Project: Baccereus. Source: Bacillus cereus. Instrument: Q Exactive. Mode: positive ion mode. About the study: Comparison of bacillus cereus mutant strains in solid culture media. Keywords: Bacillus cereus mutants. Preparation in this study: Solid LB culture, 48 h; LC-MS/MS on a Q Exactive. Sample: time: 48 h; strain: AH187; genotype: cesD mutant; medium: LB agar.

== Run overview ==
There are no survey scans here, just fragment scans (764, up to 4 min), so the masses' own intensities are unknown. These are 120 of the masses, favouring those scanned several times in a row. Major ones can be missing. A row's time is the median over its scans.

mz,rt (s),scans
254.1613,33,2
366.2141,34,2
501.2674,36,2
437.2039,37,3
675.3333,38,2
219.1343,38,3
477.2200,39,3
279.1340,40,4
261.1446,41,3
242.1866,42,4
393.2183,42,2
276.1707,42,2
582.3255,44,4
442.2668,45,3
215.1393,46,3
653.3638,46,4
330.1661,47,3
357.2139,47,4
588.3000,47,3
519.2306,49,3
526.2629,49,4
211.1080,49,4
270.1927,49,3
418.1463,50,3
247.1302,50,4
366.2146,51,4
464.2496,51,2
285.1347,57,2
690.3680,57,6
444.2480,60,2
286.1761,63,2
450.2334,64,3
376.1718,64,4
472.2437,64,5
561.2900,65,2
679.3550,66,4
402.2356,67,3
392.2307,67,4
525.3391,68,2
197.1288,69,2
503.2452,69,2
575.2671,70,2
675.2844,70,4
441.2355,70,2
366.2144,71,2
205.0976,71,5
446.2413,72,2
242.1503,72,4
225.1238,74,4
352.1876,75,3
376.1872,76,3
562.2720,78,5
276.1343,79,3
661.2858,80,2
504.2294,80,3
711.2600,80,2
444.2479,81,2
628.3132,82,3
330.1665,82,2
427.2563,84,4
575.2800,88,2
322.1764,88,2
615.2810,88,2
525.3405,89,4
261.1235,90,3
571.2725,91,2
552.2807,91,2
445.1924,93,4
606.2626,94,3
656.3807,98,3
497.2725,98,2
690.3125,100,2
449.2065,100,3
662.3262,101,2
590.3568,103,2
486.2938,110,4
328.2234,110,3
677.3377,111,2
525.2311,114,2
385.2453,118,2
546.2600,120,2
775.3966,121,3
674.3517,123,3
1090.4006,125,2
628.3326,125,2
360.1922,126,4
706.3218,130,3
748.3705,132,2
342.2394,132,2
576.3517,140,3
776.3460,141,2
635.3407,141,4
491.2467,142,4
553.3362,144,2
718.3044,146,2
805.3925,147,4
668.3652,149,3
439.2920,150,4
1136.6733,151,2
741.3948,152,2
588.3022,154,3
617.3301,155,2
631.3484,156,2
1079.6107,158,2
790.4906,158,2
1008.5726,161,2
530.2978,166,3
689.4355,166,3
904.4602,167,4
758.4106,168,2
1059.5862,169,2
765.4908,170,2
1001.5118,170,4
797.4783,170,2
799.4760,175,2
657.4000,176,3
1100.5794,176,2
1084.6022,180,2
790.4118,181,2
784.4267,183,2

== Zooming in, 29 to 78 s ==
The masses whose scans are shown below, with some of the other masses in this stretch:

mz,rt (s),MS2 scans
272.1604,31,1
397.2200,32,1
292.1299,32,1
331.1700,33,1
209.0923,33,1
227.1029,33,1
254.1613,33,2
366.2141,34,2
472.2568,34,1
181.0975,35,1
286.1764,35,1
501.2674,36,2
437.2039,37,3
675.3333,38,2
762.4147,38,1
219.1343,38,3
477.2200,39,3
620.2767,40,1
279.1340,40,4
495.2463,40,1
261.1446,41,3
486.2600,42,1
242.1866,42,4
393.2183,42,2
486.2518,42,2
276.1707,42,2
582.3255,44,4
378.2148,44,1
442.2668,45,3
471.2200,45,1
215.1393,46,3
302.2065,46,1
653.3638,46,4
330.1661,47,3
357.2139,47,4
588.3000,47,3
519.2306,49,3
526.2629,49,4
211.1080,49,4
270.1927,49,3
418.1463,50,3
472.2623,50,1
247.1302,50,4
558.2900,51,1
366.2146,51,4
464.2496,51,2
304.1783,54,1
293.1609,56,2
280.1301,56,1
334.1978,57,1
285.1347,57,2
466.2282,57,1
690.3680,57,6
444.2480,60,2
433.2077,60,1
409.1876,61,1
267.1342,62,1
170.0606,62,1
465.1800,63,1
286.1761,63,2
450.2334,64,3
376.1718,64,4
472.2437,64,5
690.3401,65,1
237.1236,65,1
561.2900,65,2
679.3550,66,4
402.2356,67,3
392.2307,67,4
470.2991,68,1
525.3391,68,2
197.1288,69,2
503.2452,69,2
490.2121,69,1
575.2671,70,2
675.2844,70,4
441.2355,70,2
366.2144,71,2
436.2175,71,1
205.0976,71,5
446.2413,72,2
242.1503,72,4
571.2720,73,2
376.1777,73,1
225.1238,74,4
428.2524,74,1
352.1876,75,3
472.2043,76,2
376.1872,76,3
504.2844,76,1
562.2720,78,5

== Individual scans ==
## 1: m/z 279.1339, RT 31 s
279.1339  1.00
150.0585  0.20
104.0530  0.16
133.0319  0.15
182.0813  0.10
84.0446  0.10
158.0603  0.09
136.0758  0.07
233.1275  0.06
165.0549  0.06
Precursor loses CH2O2 to 233.1275. Composition C14H19N2O4+; not identified further. This scan alone may not settle the call.

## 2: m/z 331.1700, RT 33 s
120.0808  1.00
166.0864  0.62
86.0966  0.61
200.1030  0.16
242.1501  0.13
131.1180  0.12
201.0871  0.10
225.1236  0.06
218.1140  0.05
Possibly a dimer of the ion at 166.0864. Low-mass fragments fit 166.0864 C9H12NO2+, 131.1180 C6H15N2O+, 120.0808 C8H10N+, 86.0966 C5H12N+.

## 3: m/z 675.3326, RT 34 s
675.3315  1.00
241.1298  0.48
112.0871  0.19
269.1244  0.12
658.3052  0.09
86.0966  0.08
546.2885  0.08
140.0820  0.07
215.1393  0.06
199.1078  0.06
Precursor loses NH3 to 658.3052, C5H7NO3 to 546.2885. Ion C27H47N8O12+, likely [M+H]+ of C27H46N8O12; structure open. (p = 0.85). Likely class: Polypeptides.
Candidates for C27H46N8O12 [M+H]+, with the chance of each:
- CCC(C)C(NC(=O)C(CCC(=O)O)NC(=O)C(N)CCCNC(=N)N)C(=O)NC(CCC(=O)O)C(=O)NC(CCC(=O)O)C(=O)O (in silico) (9%)
- CC(C)CC(NC(=O)C(CCC(=O)O)NC(=O)C(N)CCCN=C(N)N)C(=O)NC(CCC(=O)O)C(=O)NC(CCC(=O)O)C(=O)O (8%)
- something else (83%)

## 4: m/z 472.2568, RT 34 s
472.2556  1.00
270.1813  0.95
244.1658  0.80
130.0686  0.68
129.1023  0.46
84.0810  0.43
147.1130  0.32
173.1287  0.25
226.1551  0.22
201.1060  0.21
Low-mass fragments fit 173.1287 C8H17N2O2+, 147.1130 C6H15N2O2+, 129.1023 C6H13N2O+, 84.0810 C5H10N+.

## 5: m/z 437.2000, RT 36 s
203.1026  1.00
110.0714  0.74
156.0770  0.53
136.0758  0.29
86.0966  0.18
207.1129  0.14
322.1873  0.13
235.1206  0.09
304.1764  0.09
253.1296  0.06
Low-mass fragments fit 156.0770 C6H10N3O2+, 136.0758 C8H10NO+, 110.0714 C5H8N3+, 86.0966 C5H12N+.

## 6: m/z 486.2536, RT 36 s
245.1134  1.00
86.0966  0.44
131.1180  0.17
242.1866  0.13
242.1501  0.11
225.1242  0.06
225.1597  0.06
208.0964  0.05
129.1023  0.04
Low-mass fragments fit 131.1180 C6H15N2O+, 86.0966 C5H12N+.

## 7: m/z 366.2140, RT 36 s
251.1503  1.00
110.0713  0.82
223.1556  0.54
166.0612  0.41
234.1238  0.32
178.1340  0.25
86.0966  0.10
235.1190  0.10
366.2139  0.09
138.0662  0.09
[M+H]+ of C17H27N5O4; a weak lead is CC(C)CC(N)C(=O)NC(Cc1cnc[nH]1)C(=O)N1CCCC1C(=O)O or something close to it. (p = 0.53).
Candidates for C17H27N5O4 [M+H]+, with the chance of each:
- CC(C)CC(N)C(=O)NC(Cc1cnc[nH]1)C(=O)N1CCCC1C(=O)O (39%)
- CCC(C)C(N)C(=O)NC(Cc1cnc[nH]1)C(=O)N1CCCC1C(=O)O (17%)
- something else (44%)

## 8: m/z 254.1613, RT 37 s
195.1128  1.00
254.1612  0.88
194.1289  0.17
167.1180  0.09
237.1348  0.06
[M+H]+ of C11H19N5O2; a weak lead is Verpacamide A, NC(N)=NCCCC1NC(=O)C2CCCN2C1=O or something close to it. (p = 0.60) Likely class: Carboxylic acids and derivatives.

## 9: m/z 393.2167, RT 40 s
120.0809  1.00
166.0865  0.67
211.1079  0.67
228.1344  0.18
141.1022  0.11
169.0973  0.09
Low-mass fragments fit 169.0973 C8H13N2O2+, 166.0865 C9H12NO2+, 141.1022 C7H13N2O+, 120.0809 C8H10N+. Formula candidates: C16H33N4O5S+ 0.40.

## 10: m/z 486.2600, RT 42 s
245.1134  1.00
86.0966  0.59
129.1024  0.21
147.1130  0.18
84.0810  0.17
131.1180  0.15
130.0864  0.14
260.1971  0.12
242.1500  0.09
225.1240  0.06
Low-mass fragments fit 147.1130 C6H15N2O2+, 131.1180 C6H15N2O+, 129.1024 C6H13N2O+, 86.0966 C5H12N+, 84.0810 C5H10N+. Formula candidates: C26H36N3O6+ 0.37.

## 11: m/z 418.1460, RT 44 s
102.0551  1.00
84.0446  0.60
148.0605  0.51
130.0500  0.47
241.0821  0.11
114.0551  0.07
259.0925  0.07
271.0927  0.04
Ion C16H24N3O10+, likely [M+H]+ of C16H23N3O10; structure open. (p = 0.80)

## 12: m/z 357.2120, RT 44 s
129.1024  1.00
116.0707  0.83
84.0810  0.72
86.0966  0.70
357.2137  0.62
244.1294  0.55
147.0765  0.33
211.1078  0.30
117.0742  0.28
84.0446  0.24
Ion C16H29N4O5+, likely [M+H]+ of C16H28N4O5; structure open. (p = 0.71)

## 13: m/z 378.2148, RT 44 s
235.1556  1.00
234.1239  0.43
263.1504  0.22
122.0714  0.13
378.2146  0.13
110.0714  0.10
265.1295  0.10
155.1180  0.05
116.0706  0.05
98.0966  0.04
Best ion formula, uncertain: C18H28N5O4+. (p = 0.51)

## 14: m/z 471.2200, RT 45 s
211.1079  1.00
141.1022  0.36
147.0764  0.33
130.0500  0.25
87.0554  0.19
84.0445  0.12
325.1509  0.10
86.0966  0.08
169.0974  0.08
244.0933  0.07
Ion C19H31N6O8+, likely [M+H]+ of C19H30N6O8; structure open. (p = 0.97) Likely class: Carboxylic acids and derivatives.

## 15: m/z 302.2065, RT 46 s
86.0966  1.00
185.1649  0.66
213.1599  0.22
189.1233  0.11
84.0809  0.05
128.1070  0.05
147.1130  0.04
Ion C14H28N3O4+, likely [M+H]+ of C14H27N3O4; structure open. (p = 0.98) Likely class: Polypeptides.

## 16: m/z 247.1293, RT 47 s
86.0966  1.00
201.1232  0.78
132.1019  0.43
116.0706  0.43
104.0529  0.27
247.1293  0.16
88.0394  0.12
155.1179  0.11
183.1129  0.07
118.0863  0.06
Composition C10H19N2O5+; not identified further. (p = 1.00)

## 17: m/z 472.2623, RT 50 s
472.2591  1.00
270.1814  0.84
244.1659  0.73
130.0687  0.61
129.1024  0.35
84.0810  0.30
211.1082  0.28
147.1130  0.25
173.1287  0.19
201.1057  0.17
Low-mass fragments fit 173.1287 C8H17N2O2+, 147.1130 C6H15N2O2+, 129.1024 C6H13N2O+, 84.0810 C5H10N+.

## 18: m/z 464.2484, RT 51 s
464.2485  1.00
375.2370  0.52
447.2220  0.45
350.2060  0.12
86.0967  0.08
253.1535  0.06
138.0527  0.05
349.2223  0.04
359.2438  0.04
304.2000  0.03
Ion C20H35N5NaO6+, likely [M+Na]+ of C20H35N5O6; structure open. (p = 0.98).
Candidates for C20H35N5O6 [M+Na]+, with the chance of each:
- CC(C)CC(N)C(=O)NC(C(=O)N1CCCC1C(=O)NC(CC(N)=O)C(=O)O)C(C)C (in silico) (13%)
- CCC(C)C(N)C(=O)NC(C(=O)N1CCCC1C(=O)NC(CC(N)=O)C(=O)O)C(C)C (in silico) (3%)
- something else (84%)

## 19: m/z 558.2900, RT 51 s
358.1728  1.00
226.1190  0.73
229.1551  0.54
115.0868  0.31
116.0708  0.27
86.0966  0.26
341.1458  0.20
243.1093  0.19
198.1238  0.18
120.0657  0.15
Ion C23H40N7O9+, likely [M+H]+ of C23H39N7O9; structure open. (p = 0.97). Likely class: Polypeptides.
Candidates for C23H39N7O9 [M+H]+, with the chance of each:
- CC(C)CC(NC(=O)C(N)CO)C(=O)N1CCCC1C(=O)NC(CCC(N)=O)C(=O)NC(CC(N)=O)C(=O)O (16%)
- CCC(C)C(NC(=O)C(N)CO)C(=O)N1CCCC1C(=O)NC(CCC(N)=O)C(=O)NC(CC(N)=O)C(=O)O (in silico) (9%)
- something else (75%)

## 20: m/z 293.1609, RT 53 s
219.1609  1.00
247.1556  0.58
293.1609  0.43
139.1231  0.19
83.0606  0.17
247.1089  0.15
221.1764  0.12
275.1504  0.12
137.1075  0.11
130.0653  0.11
Ion C14H21N4O3+; neutral C14H20N4O3, RDBE 7; structure open.

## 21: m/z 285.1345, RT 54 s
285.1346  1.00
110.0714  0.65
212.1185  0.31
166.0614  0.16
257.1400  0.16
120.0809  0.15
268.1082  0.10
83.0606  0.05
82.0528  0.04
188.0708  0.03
Precursor loses NH3 to 268.1082, CO to 257.1400. [M+H]+ of C15H16N4O2; probably CYCLO(-HIS-PHE), O=C1NC(Cc2cnc[nH]2)C(=O)NC1Cc1ccccc1 or a near isomer. (p = 0.71) Likely class: Carboxylic acids and derivatives.

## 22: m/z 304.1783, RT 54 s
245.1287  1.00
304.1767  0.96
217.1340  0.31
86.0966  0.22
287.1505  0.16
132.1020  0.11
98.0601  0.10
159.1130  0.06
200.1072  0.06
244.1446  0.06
Precursor loses NH3 to 287.1505. [M+H]+ of C15H21N5O2; probably N=C(N)NCCCC1NC(=O)C(Cc2ccccc2)NC1=O or a near isomer. (p = 0.72) Likely class: Carboxylic acids and derivatives.

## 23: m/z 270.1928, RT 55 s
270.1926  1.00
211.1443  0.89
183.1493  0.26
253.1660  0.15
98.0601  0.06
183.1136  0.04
Precursor loses NH3 to 253.1660. [M+H]+ of C12H23N5O2; a weak lead is cyclo(L-Leu-Arg), CC(C)CC1NC(=O)C(CCCNC(=N)N)NC1=O or something close to it. (p = 0.51). Likely class: Carboxylic acids and derivatives.
Candidates for C12H23N5O2 [M+H]+, with the chance of each:
- cyclo(L-Leu-Arg), CC(C)CC1NC(=O)C(CCCNC(=N)N)NC1=O (42%)
- CCC(C)C1NC(=O)C(CCCNC(=N)N)NC1=O (in silico) (8%)
- something else (50%)

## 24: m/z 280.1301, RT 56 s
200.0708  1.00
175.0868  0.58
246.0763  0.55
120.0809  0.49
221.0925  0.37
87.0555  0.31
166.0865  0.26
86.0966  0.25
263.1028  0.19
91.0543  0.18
Neutral formula C13H17N3O4 ([M+H]+); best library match asparaginyl-phenylalanine, SMILES NC(=O)CC(N)C(=O)NC(Cc1ccccc1)C(=O)O. Belongs to Organic acids and derivatives / Carboxylic acids and derivatives.

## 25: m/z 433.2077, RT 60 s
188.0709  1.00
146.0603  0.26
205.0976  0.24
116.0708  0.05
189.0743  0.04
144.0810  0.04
Ion C21H29N4O6+, likely [M+H]+ of C21H28N4O6; structure open. (p = 0.97)

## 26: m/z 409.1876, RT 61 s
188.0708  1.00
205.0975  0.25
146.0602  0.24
Composition C22H25N4O4+; not identified further. (p = 0.99) Likely class: Indoles and derivatives.

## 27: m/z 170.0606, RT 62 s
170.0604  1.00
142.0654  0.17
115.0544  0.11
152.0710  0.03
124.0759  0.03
Precursor loses CO to 142.0654. Best ion formula, uncertain: C11H8NO+. (p = 0.83)

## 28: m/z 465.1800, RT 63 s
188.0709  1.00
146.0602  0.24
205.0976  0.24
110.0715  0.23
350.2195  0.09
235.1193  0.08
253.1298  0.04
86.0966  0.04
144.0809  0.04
Best ion formula, uncertain: C21H29N4O6S+. (p = 0.61).
Candidates for C21H28N4O6S [M+H]+, with the chance of each:
- CSCCC(NC(=O)C(N)CCC(=O)O)C(=O)NC(Cc1c[nH]c2ccccc12)C(=O)O (15%)
- CSCCC(N)C(=O)NC(CCC(=O)O)C(=O)NC(Cc1c[nH]c2ccccc12)C(=O)O (10%)
- something else (75%)

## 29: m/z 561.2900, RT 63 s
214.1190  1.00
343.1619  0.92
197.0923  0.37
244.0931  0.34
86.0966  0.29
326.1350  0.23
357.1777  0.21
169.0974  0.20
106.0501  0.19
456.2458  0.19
Ion C23H41N6O10+, likely [M+H]+ of C23H40N6O10; structure open. (p = 0.98). Likely class: Carboxylic acids and derivatives.
Candidates for C23H40N6O10 [M+H]+, with the chance of each:
- CCC(C)C(NC(=O)C(CCC(=O)O)NC(=O)C(CC(N)=O)NC(=O)C(N)C(C)C)C(=O)NC(CO)C(=O)O (in silico) (15%)
- something else (85%)

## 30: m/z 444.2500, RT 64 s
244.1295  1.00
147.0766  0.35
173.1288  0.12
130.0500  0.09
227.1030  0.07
Formula C24H33N3O5 ([M+H]+), rings plus double bonds: 10. No structure assigned.

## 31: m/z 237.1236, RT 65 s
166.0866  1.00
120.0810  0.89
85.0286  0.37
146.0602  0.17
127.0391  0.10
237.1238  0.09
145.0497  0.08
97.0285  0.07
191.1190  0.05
Ion C12H17N2O3+, likely [M+H]+ of C12H16N2O3; structure open. (p = 0.95). Likely class: Carboxylic acids and derivatives.
Candidates for C12H16N2O3 [M+H]+, with the chance of each:
- Ala-phe, CC(N)C(=O)NC(Cc1ccccc1)C(=O)O (29%)
- something else (71%)

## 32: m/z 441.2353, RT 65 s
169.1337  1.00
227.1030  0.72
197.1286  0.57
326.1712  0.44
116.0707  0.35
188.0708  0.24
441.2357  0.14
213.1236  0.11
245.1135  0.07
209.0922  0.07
Ion C20H33N4O7+, likely [M+H]+ of C20H32N4O7; structure open. (p = 0.99). Likely class: Polypeptides.
Candidates for C20H32N4O7 [M+H]+, with the chance of each:
- CC(C)C(NC(=O)C1CCCN1)C(=O)NC(CCC(=O)O)C(=O)N1CCCC1C(=O)O (in silico) (22%)
- something else (78%)

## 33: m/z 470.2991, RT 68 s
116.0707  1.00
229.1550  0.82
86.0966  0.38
Composition C22H40N5O6+; not identified further. (p = 0.98)

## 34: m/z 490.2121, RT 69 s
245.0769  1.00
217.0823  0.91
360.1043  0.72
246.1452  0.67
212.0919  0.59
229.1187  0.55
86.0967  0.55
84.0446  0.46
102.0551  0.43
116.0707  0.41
Low-mass fragments fit 116.0707 C5H10NO2+, 102.0551 C4H8NO2+, 86.0967 C5H12N+, 84.0446 C4H6NO+.

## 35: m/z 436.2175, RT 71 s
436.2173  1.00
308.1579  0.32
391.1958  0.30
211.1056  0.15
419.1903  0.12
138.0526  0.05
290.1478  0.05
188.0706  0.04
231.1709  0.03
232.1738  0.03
Ion C18H31N5NaO6+, likely [M+Na]+ of C18H31N5O6; structure open. (p = 0.98). Likely class: Polypeptides.
Candidates for C18H31N5O6 [M+Na]+, with the chance of each:
- CC(C)CC(N)C(=O)NCC(=O)N1CCCC1C(=O)NC(CCC(N)=O)C(=O)O (in silico) (7%)
- CCC(C)C(N)C(=O)NCC(=O)N1CCCC1C(=O)NC(CCC(N)=O)C(=O)O (in silico) (3%)
- something else (90%)

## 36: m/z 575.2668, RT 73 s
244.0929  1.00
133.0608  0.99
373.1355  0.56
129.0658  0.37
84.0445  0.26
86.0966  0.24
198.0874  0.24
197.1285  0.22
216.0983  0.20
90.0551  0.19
Ion C23H39N6O11+, likely [M+H]+ of C23H38N6O11; structure open. (p = 0.98)

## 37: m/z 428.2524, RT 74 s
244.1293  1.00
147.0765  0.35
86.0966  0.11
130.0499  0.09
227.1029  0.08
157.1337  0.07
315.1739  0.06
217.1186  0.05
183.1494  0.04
Ion C19H34N5O6+, likely [M+H]+ of C19H33N5O6; structure open. (p = 0.96). Likely class: Polypeptides.
Candidates for C19H33N5O6 [M+H]+, with the chance of each:
- CCC(C)C(NC(=O)C(C)N)C(=O)N1CCCC1C(=O)NC(CCC(N)=O)C(=O)O (in silico) (14%)
- CC(C)CC(NC(=O)C(C)N)C(=O)N1CCCC1C(=O)NC(CCC(N)=O)C(=O)O (in silico) (9%)
- something else (77%)

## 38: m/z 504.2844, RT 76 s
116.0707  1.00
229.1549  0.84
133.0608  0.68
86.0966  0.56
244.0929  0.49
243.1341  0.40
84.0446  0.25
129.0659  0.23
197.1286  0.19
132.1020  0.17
Low-mass fragments fit 132.1020 C6H14NO2+, 129.0659 C5H9N2O2+, 116.0707 C5H10NO2+, 86.0966 C5H12N+, 84.0446 C4H6NO+.

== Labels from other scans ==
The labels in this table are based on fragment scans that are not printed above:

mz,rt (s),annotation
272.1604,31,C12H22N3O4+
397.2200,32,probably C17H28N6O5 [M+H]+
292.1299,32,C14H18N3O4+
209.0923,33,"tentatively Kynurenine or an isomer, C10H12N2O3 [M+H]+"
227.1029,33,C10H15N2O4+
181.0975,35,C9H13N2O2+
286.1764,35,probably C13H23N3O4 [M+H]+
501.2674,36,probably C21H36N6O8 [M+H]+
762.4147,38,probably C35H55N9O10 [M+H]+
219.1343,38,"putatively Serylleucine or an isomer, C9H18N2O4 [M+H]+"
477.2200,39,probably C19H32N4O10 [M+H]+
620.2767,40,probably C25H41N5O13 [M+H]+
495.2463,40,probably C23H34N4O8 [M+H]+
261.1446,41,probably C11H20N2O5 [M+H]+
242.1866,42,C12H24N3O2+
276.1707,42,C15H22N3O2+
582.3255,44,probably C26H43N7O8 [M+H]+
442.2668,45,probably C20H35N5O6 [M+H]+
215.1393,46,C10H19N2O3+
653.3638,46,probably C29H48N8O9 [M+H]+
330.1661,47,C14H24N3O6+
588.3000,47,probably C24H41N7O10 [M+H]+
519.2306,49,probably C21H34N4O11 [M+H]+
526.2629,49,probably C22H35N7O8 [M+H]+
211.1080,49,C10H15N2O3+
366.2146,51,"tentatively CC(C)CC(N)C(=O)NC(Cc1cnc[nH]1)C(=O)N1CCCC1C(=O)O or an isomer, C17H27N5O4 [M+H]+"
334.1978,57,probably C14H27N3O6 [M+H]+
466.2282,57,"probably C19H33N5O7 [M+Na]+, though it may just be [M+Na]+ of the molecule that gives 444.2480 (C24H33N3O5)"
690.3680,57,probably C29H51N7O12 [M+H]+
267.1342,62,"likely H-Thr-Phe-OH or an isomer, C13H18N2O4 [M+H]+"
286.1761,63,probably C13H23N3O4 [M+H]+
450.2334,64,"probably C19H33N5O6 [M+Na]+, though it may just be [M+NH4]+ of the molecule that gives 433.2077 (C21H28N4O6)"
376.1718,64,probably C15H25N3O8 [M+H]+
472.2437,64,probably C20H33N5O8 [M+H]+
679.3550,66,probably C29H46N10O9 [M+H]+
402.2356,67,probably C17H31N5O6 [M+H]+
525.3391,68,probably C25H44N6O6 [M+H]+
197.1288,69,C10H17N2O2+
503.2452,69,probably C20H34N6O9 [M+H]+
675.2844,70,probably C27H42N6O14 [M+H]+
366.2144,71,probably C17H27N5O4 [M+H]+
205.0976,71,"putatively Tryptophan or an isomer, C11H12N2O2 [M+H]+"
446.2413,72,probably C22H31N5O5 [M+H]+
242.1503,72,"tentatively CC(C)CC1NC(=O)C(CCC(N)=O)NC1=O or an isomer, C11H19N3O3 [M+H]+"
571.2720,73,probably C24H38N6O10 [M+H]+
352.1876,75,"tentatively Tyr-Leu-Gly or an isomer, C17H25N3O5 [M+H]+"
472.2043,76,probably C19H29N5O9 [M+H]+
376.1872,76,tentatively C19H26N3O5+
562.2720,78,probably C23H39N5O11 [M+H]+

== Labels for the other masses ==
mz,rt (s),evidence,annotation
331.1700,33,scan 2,unlabelled
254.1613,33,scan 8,"tentatively Verpacamide A or an isomer, C11H19N5O2 [M+H]+"
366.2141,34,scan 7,"tentatively CC(C)CC(N)C(=O)NC(Cc1cnc[nH]1)C(=O)N1CCCC1C(=O)O or an isomer, C17H27N5O4 [M+H]+"
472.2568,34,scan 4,unlabelled
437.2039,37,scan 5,unlabelled
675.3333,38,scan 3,probably C27H46N8O12 [M+H]+
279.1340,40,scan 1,probably C14H19N2O4+
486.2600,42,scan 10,unlabelled
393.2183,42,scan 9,unlabelled
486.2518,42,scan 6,unlabelled
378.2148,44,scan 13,tentatively C18H28N5O4+
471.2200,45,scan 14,probably C19H30N6O8 [M+H]+
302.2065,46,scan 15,probably C14H27N3O4 [M+H]+
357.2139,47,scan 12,probably C16H28N4O5 [M+H]+
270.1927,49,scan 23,"tentatively cyclo(L-Leu-Arg) or an isomer, C12H23N5O2 [M+H]+"
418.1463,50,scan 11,probably C16H23N3O10 [M+H]+
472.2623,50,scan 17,unlabelled
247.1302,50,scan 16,C10H19N2O5+
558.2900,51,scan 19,probably C23H39N7O9 [M+H]+
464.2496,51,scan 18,probably C20H35N5O6 [M+Na]+
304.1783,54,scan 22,"likely N=C(N)NCCCC1NC(=O)C(Cc2ccccc2)NC1=O or an isomer, C15H21N5O2 [M+H]+"
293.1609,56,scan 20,C14H21N4O3+
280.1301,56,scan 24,"putatively asparaginyl-phenylalanine, C13H17N3O4 [M+H]+"
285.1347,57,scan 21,"likely CYCLO(-HIS-PHE) or an isomer, C15H16N4O2 [M+H]+"
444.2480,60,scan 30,probably C24H33N3O5 [M+H]+
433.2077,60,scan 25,probably C21H28N4O6 [M+H]+
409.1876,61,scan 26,C22H25N4O4+
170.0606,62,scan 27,tentatively C11H8NO+
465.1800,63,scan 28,tentatively C21H29N4O6S+
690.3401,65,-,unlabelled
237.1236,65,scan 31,probably C12H16N2O3 [M+H]+
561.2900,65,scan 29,probably C23H40N6O10 [M+H]+
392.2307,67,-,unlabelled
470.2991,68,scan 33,C22H40N5O6+
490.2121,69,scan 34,unlabelled
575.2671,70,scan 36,probably C23H38N6O11 [M+H]+
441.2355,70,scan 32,probably C20H32N4O7 [M+H]+
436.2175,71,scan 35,probably C18H31N5O6 [M+Na]+
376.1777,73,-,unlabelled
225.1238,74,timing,probably [M+H-NH3]+ of the molecule that gives 242.1503 (tentatively CC(C)CC1NC(=O)C(CCC(N)=O)NC1=O or an isomer)
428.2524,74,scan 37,probably C19H33N5O6 [M+H]+
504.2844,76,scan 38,unlabelled

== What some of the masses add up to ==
- At 72 s, 2 masses probably come from one molecule, tentatively CC(C)CC1NC(=O)C(CCC(N)=O)NC1=O or an isomer (C11H19N3O3): 242.1503 [M+H]+ and 225.1238 [M+H-NH3]+.